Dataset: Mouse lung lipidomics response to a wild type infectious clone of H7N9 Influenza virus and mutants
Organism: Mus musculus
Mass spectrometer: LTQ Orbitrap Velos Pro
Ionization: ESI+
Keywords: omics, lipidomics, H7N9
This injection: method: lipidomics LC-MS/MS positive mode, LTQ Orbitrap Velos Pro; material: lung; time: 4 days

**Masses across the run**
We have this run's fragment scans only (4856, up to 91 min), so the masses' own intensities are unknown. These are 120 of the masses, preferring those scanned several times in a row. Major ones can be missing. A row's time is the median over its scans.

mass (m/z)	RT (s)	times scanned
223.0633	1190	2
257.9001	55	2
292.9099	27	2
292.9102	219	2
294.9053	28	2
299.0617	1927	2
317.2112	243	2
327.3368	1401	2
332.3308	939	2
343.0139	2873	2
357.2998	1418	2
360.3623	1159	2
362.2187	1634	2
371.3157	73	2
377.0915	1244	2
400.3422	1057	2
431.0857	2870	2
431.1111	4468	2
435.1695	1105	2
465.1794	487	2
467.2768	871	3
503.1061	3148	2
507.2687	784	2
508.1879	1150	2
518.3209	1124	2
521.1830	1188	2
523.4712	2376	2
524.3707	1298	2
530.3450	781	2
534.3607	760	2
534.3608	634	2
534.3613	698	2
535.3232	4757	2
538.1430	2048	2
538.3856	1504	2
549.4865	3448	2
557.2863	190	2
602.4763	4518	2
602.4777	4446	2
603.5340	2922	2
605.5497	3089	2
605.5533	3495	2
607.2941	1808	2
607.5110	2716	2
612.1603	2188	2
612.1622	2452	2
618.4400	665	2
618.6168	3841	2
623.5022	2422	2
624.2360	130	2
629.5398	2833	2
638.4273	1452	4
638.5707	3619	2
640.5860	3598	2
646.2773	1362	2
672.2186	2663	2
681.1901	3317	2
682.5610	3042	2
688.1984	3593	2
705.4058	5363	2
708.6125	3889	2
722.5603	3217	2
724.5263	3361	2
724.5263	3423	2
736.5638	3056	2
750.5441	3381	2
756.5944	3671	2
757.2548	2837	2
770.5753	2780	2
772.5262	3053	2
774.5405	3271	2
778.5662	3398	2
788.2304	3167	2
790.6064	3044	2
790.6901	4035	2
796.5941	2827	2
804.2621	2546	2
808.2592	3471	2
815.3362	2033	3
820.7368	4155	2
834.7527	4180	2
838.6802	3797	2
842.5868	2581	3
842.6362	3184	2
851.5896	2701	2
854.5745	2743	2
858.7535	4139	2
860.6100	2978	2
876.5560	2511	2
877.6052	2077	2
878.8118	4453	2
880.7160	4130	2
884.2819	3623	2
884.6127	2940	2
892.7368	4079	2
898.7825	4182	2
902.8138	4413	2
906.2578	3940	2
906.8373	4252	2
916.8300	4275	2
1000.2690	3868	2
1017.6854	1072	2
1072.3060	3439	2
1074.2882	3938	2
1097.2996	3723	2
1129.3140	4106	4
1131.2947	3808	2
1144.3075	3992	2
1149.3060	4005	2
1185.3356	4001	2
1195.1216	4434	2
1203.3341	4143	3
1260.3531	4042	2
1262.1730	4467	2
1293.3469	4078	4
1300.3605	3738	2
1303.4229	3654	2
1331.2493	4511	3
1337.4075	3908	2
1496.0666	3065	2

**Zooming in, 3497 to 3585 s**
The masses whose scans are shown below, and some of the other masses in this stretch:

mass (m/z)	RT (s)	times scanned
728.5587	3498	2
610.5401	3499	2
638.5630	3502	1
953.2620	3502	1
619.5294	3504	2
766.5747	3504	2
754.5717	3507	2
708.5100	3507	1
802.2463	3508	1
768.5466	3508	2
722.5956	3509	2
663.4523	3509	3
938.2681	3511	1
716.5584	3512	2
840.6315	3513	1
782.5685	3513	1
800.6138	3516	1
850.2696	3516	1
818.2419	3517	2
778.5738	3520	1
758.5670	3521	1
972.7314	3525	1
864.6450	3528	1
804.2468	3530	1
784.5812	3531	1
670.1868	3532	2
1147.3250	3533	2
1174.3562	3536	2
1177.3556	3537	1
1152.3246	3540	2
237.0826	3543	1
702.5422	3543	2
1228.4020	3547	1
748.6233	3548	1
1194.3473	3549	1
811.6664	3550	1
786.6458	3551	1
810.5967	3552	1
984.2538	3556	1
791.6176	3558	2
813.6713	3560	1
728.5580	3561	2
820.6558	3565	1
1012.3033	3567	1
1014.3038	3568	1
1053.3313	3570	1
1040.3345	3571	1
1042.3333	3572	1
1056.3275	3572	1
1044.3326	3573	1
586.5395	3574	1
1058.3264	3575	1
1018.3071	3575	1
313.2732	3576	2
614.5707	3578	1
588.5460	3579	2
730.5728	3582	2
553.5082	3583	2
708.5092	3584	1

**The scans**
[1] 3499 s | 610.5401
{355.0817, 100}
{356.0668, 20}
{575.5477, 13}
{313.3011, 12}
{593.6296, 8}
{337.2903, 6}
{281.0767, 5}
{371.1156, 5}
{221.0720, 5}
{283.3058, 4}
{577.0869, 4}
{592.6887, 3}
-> Ion formula probably C37H72NO5+. This scan alone may not settle the call. Much of the strong signal is not assigned to this ion.

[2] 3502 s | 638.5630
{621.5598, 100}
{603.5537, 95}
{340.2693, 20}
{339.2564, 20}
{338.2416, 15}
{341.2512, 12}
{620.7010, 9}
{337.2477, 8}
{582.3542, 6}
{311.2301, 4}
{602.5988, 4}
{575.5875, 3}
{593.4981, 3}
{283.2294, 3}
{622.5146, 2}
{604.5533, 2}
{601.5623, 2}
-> Reads as inorganic or metal-containing ion. This scan alone may not settle the call. (p = 0.75)

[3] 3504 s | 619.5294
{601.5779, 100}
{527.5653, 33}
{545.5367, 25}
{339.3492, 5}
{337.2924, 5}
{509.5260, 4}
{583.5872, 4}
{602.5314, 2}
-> Reads as inorganic or metal-containing ion. (p = 0.80)

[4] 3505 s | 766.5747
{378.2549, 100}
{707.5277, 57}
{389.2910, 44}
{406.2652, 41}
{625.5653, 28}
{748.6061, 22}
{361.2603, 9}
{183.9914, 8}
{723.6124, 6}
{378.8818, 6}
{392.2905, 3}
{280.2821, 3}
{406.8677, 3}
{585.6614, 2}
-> Composition C44H81NO7P+; not identified further. (p = 0.97). Class: Glycerophospholipids. This scan alone may not settle the call.
Assigned peaks: 707.5277 C41H74NO6P+•

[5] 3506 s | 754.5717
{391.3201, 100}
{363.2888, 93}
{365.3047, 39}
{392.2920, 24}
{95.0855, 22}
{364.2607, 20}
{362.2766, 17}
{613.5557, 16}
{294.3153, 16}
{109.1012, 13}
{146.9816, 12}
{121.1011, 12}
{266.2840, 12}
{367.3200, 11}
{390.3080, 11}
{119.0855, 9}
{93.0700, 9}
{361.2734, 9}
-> [M+H]+ of PE O-38:4, C43H80NO7P. (p = 0.95).
Assigned peaks: 613.5557 C41H73O3+ loss of C2H8NO4P; 392.2920 C20H43NO4P+; 391.3201 C25H43O3+; 367.3200 C23H43O3+; 365.3047 C23H41O3+; 364.2607 C18H39NO4P+; 363.2888 C23H39O3+; 361.2734 C23H37O3+; 294.3153 C20H40N+; 266.2840 C18H36N+; 121.1011 C9H13+; 119.0855 C9H11+; 109.1012 C8H13+; 95.0855 C7H11+; 93.0700 C7H9+

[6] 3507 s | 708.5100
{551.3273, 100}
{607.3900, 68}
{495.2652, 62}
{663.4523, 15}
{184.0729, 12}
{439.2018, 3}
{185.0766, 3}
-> Formula candidates: C44H71NO4P+, score 0.10. Neutral losses: C2H7N to 663.4523.

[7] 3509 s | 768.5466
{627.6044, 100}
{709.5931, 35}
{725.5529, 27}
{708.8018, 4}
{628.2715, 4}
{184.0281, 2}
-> Composition C41H80NNaO8P+; not identified further. This scan alone may not settle the call. Much of the strong signal is not assigned to this ion.

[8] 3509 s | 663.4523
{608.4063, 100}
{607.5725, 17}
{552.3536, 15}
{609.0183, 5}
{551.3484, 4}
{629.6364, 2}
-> Composition C42H64O4P+; not identified further. This scan alone may not settle the call. Much of the strong signal is not assigned to this ion.

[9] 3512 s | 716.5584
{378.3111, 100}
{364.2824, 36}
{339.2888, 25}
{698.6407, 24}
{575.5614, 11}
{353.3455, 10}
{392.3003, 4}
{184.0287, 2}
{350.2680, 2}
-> Ion formula probably C40H79NO7P+. (p = 0.73). Class: Glycerophospholipids.
Assigned peaks: 378.3111 C24H42O3+•; 339.2888 C21H39O3+

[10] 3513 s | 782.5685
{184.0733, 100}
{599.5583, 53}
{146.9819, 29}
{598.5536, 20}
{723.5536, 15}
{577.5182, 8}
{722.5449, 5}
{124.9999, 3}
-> Ion formula probably C44H81NO8P+. This scan alone may not settle the call. (p = 0.72).
Assigned peaks: 723.5536 C42H78NO6P+•; 722.5449 C42H77NO6P+ loss of C2H4O2; 599.5583 C37H75O5+ loss of C7H6NO3P; 577.5182 C37H69O4+; 184.0733 C5H15NO4P+

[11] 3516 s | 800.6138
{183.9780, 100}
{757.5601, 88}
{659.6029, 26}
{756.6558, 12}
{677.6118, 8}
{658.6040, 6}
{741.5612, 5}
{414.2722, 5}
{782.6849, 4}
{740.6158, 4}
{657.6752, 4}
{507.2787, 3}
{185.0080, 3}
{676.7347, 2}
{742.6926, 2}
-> Ion formula probably C45H87NO8P+.

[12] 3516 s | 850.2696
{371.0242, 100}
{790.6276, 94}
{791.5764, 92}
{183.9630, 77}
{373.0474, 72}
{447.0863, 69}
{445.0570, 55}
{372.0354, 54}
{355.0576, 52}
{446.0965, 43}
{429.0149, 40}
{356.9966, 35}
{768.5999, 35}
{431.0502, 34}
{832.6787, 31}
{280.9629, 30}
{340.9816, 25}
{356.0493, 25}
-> Reads as siloxane background ion. This scan alone may not settle the call. (p = 0.93)

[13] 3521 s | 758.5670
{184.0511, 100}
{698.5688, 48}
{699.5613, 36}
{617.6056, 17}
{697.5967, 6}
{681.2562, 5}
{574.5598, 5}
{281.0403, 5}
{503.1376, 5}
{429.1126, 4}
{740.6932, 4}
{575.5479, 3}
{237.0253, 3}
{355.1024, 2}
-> Ion formula probably C42H81NO8P+.

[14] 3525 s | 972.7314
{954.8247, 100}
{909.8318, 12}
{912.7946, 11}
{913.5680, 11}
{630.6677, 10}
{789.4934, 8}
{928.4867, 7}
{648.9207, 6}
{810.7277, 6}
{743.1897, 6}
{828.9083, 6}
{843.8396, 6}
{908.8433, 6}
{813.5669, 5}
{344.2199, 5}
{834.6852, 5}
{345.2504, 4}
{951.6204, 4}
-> Ion formula probably C54H102NO13+. This scan alone may not settle the call.

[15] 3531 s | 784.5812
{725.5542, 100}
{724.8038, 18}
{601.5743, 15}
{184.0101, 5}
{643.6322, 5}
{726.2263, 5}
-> Ion formula probably C44H83NO8P+. This scan alone may not settle the call.

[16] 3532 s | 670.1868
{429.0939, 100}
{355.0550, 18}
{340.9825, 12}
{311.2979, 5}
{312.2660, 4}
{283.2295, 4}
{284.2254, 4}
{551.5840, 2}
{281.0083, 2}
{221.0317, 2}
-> Reads as siloxane background ion. This scan alone may not settle the call. (p = 0.93)

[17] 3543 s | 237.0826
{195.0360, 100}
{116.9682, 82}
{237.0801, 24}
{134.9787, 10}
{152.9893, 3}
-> Reads as inorganic or metal-containing ion. (p = 0.93)

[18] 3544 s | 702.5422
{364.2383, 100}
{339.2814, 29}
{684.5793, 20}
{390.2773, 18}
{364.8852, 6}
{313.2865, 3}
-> Ion C39H77NO7P+, likely [M+H]+ of C39H76NO7P; structure open. (p = 0.92). Class: Glycerophospholipids. This scan alone may not settle the call.
Assigned peaks: 390.2773 C20H41NO4P+

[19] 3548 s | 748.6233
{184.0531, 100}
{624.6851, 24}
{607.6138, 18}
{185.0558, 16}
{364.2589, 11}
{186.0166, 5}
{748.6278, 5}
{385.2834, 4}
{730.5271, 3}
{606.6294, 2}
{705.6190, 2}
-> Tentatively the lipid PC O-34:0 (C42H86NO7P, [M+H]+). This scan alone may not settle the call. (p = 0.60).
Assigned peaks: 748.6278 C42H87NO7P+ precursor; 186.0166 C3H9NO6P+

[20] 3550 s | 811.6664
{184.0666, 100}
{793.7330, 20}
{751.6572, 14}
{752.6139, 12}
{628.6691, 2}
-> Ion formula probably C47H92N2O6P+. Another ion of the same compound would help confirm this.

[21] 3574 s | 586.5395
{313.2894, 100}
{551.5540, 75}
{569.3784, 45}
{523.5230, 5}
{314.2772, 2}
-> Ion formula probably C35H72NO5+. This scan alone may not settle the call. Much of the strong signal is not assigned to this ion.

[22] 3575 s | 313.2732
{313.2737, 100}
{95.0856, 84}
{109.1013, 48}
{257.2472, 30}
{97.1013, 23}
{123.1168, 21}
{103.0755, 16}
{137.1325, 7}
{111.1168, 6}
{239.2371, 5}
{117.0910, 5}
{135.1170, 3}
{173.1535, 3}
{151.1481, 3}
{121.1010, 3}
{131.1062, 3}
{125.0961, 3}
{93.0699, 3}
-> Composition C19H37O3+; not identified further. (p = 1.00). Class: Glycerolipids.
Assigned peaks: 313.2737 C19H37O3+ precursor; 257.2472 C16H33O2+ loss of C3H4O; 239.2371 C16H31O+ loss of C3H6O2; 137.1325 C10H17+ loss of C9H20O3; 123.1168 C9H15+ loss of C10H22O3; 117.0910 C6H13O2+ loss of C13H24O; 111.1168 C8H15+; 109.1013 C8H13+; 103.0755 C5H11O2+; 97.1013 C7H13+; 95.0856 C7H11+

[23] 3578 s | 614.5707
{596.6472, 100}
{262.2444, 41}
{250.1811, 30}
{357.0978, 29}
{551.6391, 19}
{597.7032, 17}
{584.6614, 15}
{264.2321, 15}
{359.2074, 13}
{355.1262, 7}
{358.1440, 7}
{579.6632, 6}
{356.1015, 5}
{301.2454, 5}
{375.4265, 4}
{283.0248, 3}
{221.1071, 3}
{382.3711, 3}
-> Ion formula probably C37H76NO5+. This scan alone may not settle the call. Much of the strong signal is not assigned to this ion.

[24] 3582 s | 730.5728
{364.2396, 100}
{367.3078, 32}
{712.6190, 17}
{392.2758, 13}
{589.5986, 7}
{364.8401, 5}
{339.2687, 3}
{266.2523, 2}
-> Ion formula probably C41H81NO7P+. This scan alone may not settle the call. (p = 0.90)

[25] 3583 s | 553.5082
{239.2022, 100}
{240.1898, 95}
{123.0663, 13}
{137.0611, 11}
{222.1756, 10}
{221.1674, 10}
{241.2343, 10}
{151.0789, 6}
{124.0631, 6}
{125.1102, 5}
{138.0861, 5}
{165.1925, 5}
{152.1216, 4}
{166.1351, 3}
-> Ion formula probably C35H67O4+. What was isolated is the M+2 isotope of that ion.

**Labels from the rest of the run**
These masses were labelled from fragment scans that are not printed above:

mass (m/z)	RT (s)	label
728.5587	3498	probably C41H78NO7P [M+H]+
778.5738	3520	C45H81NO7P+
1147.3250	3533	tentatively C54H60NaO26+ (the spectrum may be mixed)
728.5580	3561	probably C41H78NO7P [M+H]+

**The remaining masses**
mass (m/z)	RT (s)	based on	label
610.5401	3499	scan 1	tentatively C37H72NO5+ (the spectrum may be mixed)
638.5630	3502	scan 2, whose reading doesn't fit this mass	unassigned
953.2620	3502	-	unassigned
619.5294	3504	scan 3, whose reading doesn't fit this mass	unassigned
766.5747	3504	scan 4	probably C44H81NO7P+
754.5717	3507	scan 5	PE O-38:4, C43H80NO7P [M+H]+
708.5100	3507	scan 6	unassigned
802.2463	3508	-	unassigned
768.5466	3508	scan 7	probably C41H80NNaO8P+ (the spectrum may be mixed)
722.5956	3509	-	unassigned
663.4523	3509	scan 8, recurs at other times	probably C42H64O4P+ (the spectrum may be mixed) (perhaps background, or a peak's tail)
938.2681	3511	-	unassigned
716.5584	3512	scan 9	tentatively C40H79NO7P+
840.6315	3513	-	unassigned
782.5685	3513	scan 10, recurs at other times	tentatively C44H81NO8P+ (perhaps background, or a peak's tail)
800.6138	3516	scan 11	tentatively C45H87NO8P+
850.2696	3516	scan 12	probably a siloxane background ion
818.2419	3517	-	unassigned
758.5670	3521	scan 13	tentatively C42H81NO8P+
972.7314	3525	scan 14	tentatively C54H102NO13+
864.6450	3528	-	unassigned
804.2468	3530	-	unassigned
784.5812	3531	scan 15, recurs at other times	tentatively C44H83NO8P+ (perhaps background, or a peak's tail)
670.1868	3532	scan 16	probably a siloxane background ion
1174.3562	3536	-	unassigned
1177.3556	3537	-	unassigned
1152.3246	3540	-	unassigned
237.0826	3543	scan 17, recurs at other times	probably an inorganic or metal-containing ion (perhaps background, or a peak's tail)
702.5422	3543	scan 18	probably C39H76NO7P [M+H]+
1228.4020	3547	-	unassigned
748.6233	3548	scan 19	tentatively PC O-34:0, C42H86NO7P [M+H]+
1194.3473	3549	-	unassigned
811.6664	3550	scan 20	tentatively C47H92N2O6P+
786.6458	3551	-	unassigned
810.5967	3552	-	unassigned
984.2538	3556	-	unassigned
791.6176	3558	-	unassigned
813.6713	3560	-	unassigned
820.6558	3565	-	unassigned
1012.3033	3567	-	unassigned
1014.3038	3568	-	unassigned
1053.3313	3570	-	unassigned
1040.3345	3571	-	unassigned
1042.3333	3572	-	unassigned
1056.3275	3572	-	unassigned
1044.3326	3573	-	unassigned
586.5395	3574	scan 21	tentatively C35H72NO5+ (the spectrum may be mixed)
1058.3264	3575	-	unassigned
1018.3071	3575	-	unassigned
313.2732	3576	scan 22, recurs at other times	C19H37O3+ (perhaps background, or a peak's tail)
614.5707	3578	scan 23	tentatively C37H76NO5+ (the spectrum may be mixed)
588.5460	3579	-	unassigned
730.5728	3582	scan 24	tentatively C41H81NO7P+
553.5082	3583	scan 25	perhaps an isotope peak of C35H67O4+
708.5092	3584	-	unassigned